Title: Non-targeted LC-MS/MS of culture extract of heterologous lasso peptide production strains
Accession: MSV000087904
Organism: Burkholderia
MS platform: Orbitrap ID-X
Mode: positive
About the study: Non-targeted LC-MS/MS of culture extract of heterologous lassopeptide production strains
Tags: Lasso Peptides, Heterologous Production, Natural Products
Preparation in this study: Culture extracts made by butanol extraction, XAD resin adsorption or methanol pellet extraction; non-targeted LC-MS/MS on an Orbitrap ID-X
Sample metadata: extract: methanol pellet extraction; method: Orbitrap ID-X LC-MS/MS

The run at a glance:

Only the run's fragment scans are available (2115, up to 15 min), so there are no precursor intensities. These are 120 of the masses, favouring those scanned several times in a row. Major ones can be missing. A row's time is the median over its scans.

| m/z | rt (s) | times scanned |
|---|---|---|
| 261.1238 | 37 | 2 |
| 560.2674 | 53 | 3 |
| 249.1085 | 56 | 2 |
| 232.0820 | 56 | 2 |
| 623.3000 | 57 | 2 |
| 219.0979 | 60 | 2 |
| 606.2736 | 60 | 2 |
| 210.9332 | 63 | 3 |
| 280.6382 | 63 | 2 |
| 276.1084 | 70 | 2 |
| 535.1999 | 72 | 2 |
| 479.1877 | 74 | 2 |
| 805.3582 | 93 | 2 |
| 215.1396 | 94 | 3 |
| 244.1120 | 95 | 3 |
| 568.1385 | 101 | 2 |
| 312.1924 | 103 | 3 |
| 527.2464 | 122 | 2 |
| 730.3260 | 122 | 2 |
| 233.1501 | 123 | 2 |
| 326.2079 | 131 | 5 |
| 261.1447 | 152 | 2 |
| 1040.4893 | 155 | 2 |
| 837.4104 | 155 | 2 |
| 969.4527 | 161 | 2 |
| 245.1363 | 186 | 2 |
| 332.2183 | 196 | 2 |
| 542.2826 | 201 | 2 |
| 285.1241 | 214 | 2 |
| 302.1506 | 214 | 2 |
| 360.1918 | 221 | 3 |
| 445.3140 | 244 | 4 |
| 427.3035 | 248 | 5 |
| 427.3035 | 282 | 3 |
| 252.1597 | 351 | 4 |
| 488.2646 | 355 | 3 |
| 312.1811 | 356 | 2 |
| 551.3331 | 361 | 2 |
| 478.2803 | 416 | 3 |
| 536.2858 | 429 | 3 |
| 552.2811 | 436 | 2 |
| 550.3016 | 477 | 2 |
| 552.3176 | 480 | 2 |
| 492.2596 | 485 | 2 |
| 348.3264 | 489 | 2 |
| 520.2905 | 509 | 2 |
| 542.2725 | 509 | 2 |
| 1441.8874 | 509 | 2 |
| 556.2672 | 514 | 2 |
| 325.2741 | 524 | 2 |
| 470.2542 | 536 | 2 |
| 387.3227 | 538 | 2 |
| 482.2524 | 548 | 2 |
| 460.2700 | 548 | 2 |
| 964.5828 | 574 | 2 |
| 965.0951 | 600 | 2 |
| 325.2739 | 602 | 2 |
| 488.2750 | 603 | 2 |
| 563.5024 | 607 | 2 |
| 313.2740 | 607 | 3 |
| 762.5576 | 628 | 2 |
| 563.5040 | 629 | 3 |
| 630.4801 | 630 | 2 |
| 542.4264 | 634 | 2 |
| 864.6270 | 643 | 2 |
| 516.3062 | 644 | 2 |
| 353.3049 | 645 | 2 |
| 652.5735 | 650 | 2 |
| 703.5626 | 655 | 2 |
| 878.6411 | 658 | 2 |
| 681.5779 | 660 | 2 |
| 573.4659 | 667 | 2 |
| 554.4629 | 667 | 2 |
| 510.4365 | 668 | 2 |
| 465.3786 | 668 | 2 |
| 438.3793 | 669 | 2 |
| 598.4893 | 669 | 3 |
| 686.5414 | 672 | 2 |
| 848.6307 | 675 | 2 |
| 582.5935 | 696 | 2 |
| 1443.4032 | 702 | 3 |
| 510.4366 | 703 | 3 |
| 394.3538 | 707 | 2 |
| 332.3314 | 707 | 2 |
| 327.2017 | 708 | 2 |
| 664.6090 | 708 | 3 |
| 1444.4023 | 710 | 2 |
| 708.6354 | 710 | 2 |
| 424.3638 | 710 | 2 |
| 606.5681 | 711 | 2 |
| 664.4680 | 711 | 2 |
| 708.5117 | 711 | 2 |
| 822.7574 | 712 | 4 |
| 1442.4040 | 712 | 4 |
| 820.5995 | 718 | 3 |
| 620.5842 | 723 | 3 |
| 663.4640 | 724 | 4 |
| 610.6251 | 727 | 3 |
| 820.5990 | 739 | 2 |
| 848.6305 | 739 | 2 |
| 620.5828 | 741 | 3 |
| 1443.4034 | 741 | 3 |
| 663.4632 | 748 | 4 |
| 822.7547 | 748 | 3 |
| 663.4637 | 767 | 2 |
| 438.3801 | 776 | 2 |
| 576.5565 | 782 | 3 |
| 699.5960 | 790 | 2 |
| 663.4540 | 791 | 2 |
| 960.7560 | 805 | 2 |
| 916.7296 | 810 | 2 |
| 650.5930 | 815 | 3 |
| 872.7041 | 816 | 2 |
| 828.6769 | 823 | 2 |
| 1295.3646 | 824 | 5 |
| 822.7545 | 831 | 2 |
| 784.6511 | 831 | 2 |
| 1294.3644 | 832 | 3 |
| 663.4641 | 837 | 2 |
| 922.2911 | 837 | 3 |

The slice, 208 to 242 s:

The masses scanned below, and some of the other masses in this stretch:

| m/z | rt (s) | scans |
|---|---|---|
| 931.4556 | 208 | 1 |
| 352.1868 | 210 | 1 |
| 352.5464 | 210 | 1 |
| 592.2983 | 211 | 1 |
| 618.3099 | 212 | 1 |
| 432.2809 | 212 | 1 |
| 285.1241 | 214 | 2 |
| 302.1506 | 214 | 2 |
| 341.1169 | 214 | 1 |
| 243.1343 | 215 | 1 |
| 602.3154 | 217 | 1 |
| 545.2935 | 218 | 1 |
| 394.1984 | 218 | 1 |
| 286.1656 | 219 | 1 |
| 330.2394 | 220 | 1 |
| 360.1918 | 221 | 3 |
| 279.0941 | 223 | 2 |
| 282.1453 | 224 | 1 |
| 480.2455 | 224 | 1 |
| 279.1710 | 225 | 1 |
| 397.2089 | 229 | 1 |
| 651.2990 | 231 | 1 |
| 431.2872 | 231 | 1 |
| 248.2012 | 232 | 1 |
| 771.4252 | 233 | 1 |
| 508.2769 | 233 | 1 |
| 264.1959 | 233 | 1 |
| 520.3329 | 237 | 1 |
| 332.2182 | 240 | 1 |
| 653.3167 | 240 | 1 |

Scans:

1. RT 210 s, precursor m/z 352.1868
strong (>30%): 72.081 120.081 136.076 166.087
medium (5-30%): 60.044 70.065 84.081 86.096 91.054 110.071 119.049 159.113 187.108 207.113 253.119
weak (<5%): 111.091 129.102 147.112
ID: Tentatively Val-Ser-Phe, CC(C)C(N)C(=O)NC(CO)C(=O)NC(Cc1ccccc1)C(=O)O or a related isomer (C17H25N3O5, [M+H]+). Class: Polypeptides.
Assigned peaks: 253.119 C12H17N2O4+ loss of C5H9NO; 207.113 C11H15N2O2+; 187.108 C8H15N2O3+; 166.087 C9H12NO2+; 159.113 C7H15N2O2+; 136.076 C8H10NO+; 120.081 C8H10N+; 119.049 C8H7O+; 110.071 C5H8N3+; 91.054 C7H7+; 86.096 C5H12N+; 84.081 C5H10N+; 72.081 C4H10N+; 70.065 C4H8N+; 60.044 C2H6NO+

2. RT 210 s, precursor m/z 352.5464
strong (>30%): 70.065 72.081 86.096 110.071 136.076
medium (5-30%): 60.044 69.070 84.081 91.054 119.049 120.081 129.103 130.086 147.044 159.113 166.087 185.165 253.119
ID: Low-mass fragments fit 136.076 C8H10NO+, 130.086 C6H12NO2+, 120.081 C8H10N+, 110.071 C5H8N3+, 91.054 C7H7+, 86.096 C5H12N+, 84.081 C5H10N+, 72.081 C4H10N+, 70.065 C4H8N+, 69.070 C5H9+, 60.044 C2H6NO+.

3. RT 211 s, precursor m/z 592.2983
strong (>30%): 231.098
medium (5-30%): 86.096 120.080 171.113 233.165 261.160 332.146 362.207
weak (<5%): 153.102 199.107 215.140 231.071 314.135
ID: Likely formula C28H41N5O9 ([M+H]+, ion C28H42N5O9+).
Assigned peaks: 362.207 C19H28N3O4+; 332.146 C13H22N3O7+; 261.160 C15H21N2O2+; 233.165 C14H21N2O+; 231.098 C9H15N2O5+; 171.113 C8H15N2O2+; 120.080 C8H10N+; 86.096 C5H12N+

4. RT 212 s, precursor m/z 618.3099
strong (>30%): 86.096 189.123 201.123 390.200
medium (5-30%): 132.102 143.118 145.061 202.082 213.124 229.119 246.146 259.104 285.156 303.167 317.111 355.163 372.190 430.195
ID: Ion formula probably C25H44N7O11+.
Assigned peaks: 372.190 C17H28N2O7+•; 355.163 C17H25NO7+•; 303.167 C12H23N4O5+; 285.156 C12H21N4O4+; 259.104 C9H15N4O5+; 213.124 C10H17N2O3+; 202.082 C7H12N3O4+; 201.123 C9H17N2O3+; 189.123 C8H17N2O3+; 145.061 C5H9N2O3+; 143.118 C7H15N2O+; 132.102 C6H14NO2+; 86.096 C5H12N+
Chance of each structure for C25H43N7O11 [M+H]+: CCC(C)C(NC(=O)C(N)CC(=O)O)C(=O)NCC(=O)NC(CO)C(=O)NC(CC(N)=O)C(=O)NC(CC(C)C)C(=O)O (in silico) (11%); other (89%)

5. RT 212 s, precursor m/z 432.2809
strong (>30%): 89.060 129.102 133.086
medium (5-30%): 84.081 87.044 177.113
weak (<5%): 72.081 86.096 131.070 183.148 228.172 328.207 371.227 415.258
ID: [M+NH4]+ of C18H38O10, probably Nonaethylene glycol, OCCOCCOCCOCCOCCOCCOCCOCCOCCO.
Assigned peaks: 177.113 C8H17O4+; 133.086 C6H13O3+; 89.060 C4H9O2+; 87.044 C4H7O2+
Chance of each structure for C18H38O10 [M+NH4]+: Nonaethylene glycol, OCCOCCOCCOCCOCCOCCOCCOCCOCCO (84%); other (16%)

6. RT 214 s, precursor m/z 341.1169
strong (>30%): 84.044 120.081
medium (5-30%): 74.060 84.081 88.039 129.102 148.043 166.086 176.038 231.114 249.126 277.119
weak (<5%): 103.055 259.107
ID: Likely formula C15H20N2O5S ([M+H]+, ion C15H21N2O5S+).
Assigned peaks: 277.119 C14H17N2O4+ loss of CH4OS; 176.038 C6H10NO3S+; 166.086 C9H12NO2+; 148.043 C5H10NO2S+; 129.102 C6H13N2O+; 120.081 C8H10N+; 103.055 C8H7+; 88.039 C3H6NO2+; 84.081 C5H10N+; 84.044 C4H6NO+; 74.060 C3H8NO+
Chance of each structure for C15H20N2O5S [M+H]+: CS(=O)CCC(NC=O)C(=O)NC(Cc1ccccc1)C(=O)O (in silico) (21%); other (79%)

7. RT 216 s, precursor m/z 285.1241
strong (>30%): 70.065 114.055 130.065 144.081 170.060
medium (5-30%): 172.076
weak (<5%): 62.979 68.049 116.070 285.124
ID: The ion is C16H17N2O3+.
Assigned peaks: 285.124 C16H17N2O3+ (precursor); 172.076 C11H10NO+; 170.060 C11H8NO+; 144.081 C10H10N+; 130.065 C9H8N+; 114.055 C5H8NO2+; 70.065 C4H8N+
Chance of each structure for C16H18N2O4 [M+H-H2O]+: O=C(O)C1CCCN1C(=O)C(O)Cc1c[nH]c2ccccc12 (in silico) (13%); other (87%)

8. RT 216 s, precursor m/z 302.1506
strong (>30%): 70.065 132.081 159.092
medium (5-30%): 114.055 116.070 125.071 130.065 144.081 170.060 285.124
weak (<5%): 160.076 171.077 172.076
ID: Likely trp-pro, NC(Cc1c[nH]c2ccccc12)C(=O)N1CCCC1C(=O)O or a close isomer (C16H19N3O3, [M+H]+).
Assigned peaks: 285.124 C16H17N2O3+ loss of NH3; 172.076 C11H10NO+; 170.060 C11H8NO+; 159.092 C10H11N2+; 144.081 C10H10N+; 132.081 C9H10N+; 130.065 C9H8N+; 125.071 C6H9N2O+; 116.070 C5H10NO2+; 114.055 C5H8NO2+; 70.065 C4H8N+

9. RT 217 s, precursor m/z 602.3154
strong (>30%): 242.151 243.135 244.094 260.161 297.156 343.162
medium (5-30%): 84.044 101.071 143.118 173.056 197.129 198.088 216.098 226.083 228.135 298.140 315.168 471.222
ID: Ion formula probably C25H44N7O10+.
Assigned peaks: 343.162 C14H23N4O6+; 297.156 C13H21N4O4+; 244.094 C10H10N7O+; 228.135 C10H18N3O3+; 226.083 C10H8N7+; 198.088 C8H12N3O3+; 197.129 C10H17N2O2+; 143.118 C7H15N2O+; 101.071 C4H9N2O+; 84.044 C4H6NO+

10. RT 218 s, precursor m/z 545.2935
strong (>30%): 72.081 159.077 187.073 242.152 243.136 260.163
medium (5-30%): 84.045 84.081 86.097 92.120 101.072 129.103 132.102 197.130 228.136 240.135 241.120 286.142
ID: Ion formula probably C23H41N6O9+.
Assigned peaks: 243.136 C12H15N6+; 242.152 C14H18N4+•; 241.120 C12H13N6+; 240.135 C13H20O4+•; 187.073 C8H7N6+; 132.102 C6H14NO2+; 129.103 C6H13N2O+; 101.072 C4H9N2O+; 86.097 C5H12N+; 84.081 C5H10N+; 84.045 C4H6NO+; 72.081 C4H10N+

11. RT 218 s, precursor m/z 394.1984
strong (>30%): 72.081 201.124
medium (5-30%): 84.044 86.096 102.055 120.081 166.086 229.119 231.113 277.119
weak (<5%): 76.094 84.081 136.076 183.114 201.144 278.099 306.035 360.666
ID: Likely Val-Glu-Phe, CC(C)C(N)C(=O)NC(CCC(=O)O)C(=O)NC(Cc1ccccc1)C(=O)O or a close isomer (C19H27N3O6, [M+H]+).
Assigned peaks: 277.119 C14H17N2O4+; 231.113 C13H15N2O2+; 229.119 C10H17N2O4+; 201.124 C9H17N2O3+; 166.086 C9H12NO2+; 120.081 C8H10N+; 102.055 C4H8NO2+; 86.096 C5H12N+; 84.044 C4H6NO+; 72.081 C4H10N+

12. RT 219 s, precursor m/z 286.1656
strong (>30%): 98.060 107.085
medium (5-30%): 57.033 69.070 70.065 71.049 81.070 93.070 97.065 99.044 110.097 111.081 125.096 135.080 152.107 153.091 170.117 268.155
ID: The ion is C14H24NO5+.
Assigned peaks: 268.155 C14H22NO4+ loss of H2O; 170.117 C9H16NO2+; 153.091 C9H13O2+; 152.107 C9H14NO+; 135.080 C9H11O+; 125.096 C8H13O+; 111.081 C7H11O+; 110.097 C7H12N+; 107.085 C8H11+; 99.044 C5H7O2+; 98.060 C5H8NO+; 97.065 C6H9O+; 93.070 C7H9+; 81.070 C6H9+; 71.049 C4H7O+; 70.065 C4H8N+; 69.070 C5H9+; 57.033 C3H5O+

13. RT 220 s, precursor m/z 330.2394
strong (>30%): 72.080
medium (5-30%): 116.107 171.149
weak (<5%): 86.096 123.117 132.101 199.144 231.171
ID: Likely formula C16H31N3O4 ([M+H]+, ion C16H32N3O4+).
Assigned peaks: 199.144 C10H19N2O2+; 171.149 C9H19N2O+; 116.107 C6H14NO+; 72.080 C4H10N+
Chance of each structure for C16H31N3O4 [M+H]+: Val-Val-Leu, CC(C)CC(NC(=O)C(NC(=O)C(N)C(C)C)C(C)C)C(=O)O (29%); Val-Val-Ile, CCC(C)C(NC(=O)C(NC(=O)C(N)C(C)C)C(C)C)C(=O)O (18%); other (53%)

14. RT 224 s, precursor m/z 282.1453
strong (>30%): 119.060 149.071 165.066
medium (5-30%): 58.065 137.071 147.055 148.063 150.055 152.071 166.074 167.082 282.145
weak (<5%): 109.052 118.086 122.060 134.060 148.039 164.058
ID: Ion formula probably C13H20N3O4+.
Assigned peaks: 282.145 C13H20N3O4+ (precursor); 167.082 C8H11N2O2+; 165.066 C8H9N2O2+; 152.071 C8H10NO2+; 150.055 C8H8NO2+; 149.071 C8H9N2O+; 147.055 C8H7N2O+; 137.071 C7H9N2O+; 119.060 C7H7N2+; 118.086 C5H12NO2+; 58.065 C3H8N+

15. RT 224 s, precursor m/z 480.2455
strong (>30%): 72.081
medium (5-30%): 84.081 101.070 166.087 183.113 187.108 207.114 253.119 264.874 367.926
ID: Ion formula probably C22H34N5O7+.
Assigned peaks: 253.119 C12H17N2O4+; 187.108 C8H15N2O3+; 183.113 C9H15N2O2+; 166.087 C9H12NO2+; 101.070 C4H9N2O+; 84.081 C5H10N+; 72.081 C4H10N+
Chance of each structure for C22H33N5O7 [M+H]+: CC(C)C(NC(=O)C(N)CCC(N)=O)C(=O)NC(CO)C(=O)NC(Cc1ccccc1)C(=O)O (in silico) (12%); other (88%)

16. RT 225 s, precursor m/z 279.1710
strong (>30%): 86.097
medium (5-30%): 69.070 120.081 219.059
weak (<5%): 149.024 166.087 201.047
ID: Likely formula C15H22N2O3 ([M+H]+, ion C15H23N2O3+). This scan alone may not settle the call.
Assigned peaks: 149.024 C8H5O3+; 120.081 C8H10N+; 86.097 C5H12N+; 69.070 C5H9+
Chance of each structure for C15H22N2O3 [M+H]+: H-Ile-Phe, CCC(C)C(N)C(=O)NC(Cc1ccccc1)C(=O)O (19%); H-Leu-Phe-OH, CC(C)CC(N)C(=O)NC(Cc1ccccc1)C(=O)O (5%); other (76%)

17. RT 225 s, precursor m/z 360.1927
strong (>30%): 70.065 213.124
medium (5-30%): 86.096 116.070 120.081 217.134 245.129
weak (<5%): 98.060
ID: Tentatively Phe-Pro-Pro, NC(Cc1ccccc1)C(=O)N1CCCC1C(=O)N1CCCC1C(=O)O or a related isomer (C19H25N3O4, [M+H]+).
Assigned peaks: 245.129 C14H17N2O2+; 217.134 C13H17N2O+; 213.124 C10H17N2O3+; 120.081 C8H10N+; 116.070 C5H10NO2+; 98.060 C5H8NO+; 86.096 C5H12N+; 70.065 C4H8N+
Chance of each structure for C19H25N3O4 [M+H]+: Phe-Pro-Pro, NC(Cc1ccccc1)C(=O)N1CCCC1C(=O)N1CCCC1C(=O)O (49%); other (51%)

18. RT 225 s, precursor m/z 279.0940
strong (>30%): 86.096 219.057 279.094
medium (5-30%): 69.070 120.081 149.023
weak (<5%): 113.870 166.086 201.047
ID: Low-mass fragments fit 120.081 C8H10N+, 86.096 C5H12N+, 69.070 C5H9+.

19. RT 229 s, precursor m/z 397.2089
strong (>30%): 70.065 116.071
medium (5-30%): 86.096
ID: Likely formula C18H28N4O6 ([M+H]+, ion C18H29N4O6+).
Assigned peaks: 116.071 C5H10NO2+; 86.096 C5H12N+; 70.065 C4H8N+
Chance of each structure for C18H28N4O6 [M+H]+: CC(C)CC(NC(=O)CNC(=O)C1CCC(=O)N1)C(=O)N1CCCC1C(=O)O (in silico) (14%); CCC(C)C(NC(=O)CNC(=O)C1CCC(=O)N1)C(=O)N1CCCC1C(=O)O (in silico) (6%); other (80%)

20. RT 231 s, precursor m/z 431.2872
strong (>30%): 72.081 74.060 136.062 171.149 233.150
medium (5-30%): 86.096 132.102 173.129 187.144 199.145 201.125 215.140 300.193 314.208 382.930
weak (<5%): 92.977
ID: Likely formula C20H38N4O6 ([M+H]+, ion C20H39N4O6+). This scan alone may not settle the call.
Assigned peaks: 215.140 C10H19N2O3+; 199.145 C10H19N2O2+; 187.144 C9H19N2O2+; 173.129 C8H17N2O2+; 171.149 C9H19N2O+; 132.102 C6H14NO2+; 86.096 C5H12N+; 74.060 C3H8NO+; 72.081 C4H10N+

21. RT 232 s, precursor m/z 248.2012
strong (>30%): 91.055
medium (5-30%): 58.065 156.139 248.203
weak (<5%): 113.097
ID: Likely formula C16H26NO ([M]+, ion C16H26NO+).
Assigned peaks: 248.203 C16H26NO+ (precursor); 113.097 C7H13O+; 91.055 C7H7+; 58.065 C3H8N+
Chance of each structure for C16H26NO [M]+: CC(=O)CCCCC[N+](C)(C)Cc1ccccc1 (in silico) (23%); other (77%)

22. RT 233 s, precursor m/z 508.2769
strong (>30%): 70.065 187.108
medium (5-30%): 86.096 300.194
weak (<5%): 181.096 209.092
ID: Low-mass fragments fit 86.096 C5H12N+, 70.065 C4H8N+.

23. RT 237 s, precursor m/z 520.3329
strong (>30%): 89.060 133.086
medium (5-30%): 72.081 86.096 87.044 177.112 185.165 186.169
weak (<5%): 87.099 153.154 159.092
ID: The ion is C22H50NO12+.
Assigned peaks: 177.112 C8H17O4+; 133.086 C6H13O3+; 89.060 C4H9O2+; 87.044 C4H7O2+

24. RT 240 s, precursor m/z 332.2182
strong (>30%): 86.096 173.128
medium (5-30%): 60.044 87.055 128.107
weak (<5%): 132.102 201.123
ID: Likely formula C15H29N3O5 ([M+H]+, ion C15H30N3O5+). Class: Carboxylic acids and derivatives.
Assigned peaks: 173.128 C8H17N2O2+; 128.107 C7H14NO+; 87.055 C3H7N2O+; 86.096 C5H12N+; 60.044 C2H6NO+
Chance of each structure for C15H29N3O5 [M+H]+: Ser-Ile-Ile, CCC(C)C(NC(=O)C(NC(=O)C(N)CO)C(C)CC)C(=O)O (16%); Ser-Ile-Leu, CCC(C)C(NC(=O)C(N)CO)C(=O)NC(CC(C)C)C(=O)O (10%); Ser-Leu-Leu, CC(C)CC(NC(=O)C(CC(C)C)NC(=O)C(N)CO)C(=O)O (4%); Ser-Leu-Ile, CCC(C)C(NC(=O)C(CC(C)C)NC(=O)C(N)CO)C(=O)O (4%); other (66%)

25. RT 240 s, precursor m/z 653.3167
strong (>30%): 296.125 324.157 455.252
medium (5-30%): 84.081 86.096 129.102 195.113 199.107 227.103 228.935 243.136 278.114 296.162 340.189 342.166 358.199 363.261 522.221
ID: Likely formula C29H44N6O11 ([M+H]+, ion C29H45N6O11+).
Assigned peaks: 363.261 C16H35N4O5+; 342.166 C15H24N3O6+; 296.125 C13H18N3O5+; 278.114 C13H16N3O4+; 199.107 C9H15N2O3+; 195.113 C10H15N2O2+; 129.102 C6H13N2O+; 86.096 C5H12N+; 84.081 C5H10N+

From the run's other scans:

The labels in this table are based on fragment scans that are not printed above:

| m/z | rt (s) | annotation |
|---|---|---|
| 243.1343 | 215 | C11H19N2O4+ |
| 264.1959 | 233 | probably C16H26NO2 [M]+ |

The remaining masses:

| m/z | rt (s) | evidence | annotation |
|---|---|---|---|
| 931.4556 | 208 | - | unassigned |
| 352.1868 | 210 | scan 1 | tentatively Val-Ser-Phe or an isomer, C17H25N3O5 [M+H]+ |
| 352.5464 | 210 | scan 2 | unassigned |
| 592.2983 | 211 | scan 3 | probably C28H41N5O9 [M+H]+ |
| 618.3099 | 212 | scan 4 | tentatively C25H44N7O11+ |
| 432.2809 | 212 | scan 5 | likely Nonaethylene glycol, C18H38O10 [M+NH4]+, usually a lab contaminant |
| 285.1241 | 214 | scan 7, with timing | probably [M+H-NH3]+ of the molecule that gives 302.1506 (likely trp-pro or an isomer) |
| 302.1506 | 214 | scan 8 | likely trp-pro or an isomer, C16H19N3O3 [M+H]+ |
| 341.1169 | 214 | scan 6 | probably C15H20N2O5S [M+H]+ |
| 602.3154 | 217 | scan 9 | tentatively C25H44N7O10+ |
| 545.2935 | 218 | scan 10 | tentatively C23H41N6O9+ |
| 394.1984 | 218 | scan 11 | likely Val-Glu-Phe or an isomer, C19H27N3O6 [M+H]+ |
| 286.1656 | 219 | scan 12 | C14H24NO5+ |
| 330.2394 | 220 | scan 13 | probably C16H31N3O4 [M+H]+ |
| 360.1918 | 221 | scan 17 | tentatively Phe-Pro-Pro or an isomer, C19H25N3O4 [M+H]+ |
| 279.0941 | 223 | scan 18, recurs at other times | unassigned (perhaps background, or a peak's tail) |
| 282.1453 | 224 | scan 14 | tentatively C13H20N3O4+ |
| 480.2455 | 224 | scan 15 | tentatively C22H34N5O7+ |
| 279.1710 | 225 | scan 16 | probably C15H22N2O3 [M+H]+ |
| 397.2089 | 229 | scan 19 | probably C18H28N4O6 [M+H]+ |
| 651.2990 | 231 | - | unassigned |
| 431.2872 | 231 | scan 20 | probably C20H38N4O6 [M+H]+ |
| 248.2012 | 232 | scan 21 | probably C16H26NO [M]+ |
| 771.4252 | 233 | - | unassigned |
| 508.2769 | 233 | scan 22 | unassigned |
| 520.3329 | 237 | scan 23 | C22H50NO12+ |
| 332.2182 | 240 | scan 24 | probably C15H29N3O5 [M+H]+ |
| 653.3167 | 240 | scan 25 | probably C29H44N6O11 [M+H]+ |

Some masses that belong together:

- At 214 s, 2 masses probably come from one molecule, likely trp-pro or an isomer (C16H19N3O3): 302.1506 [M+H]+ and 285.1241 [M+H-NH3]+.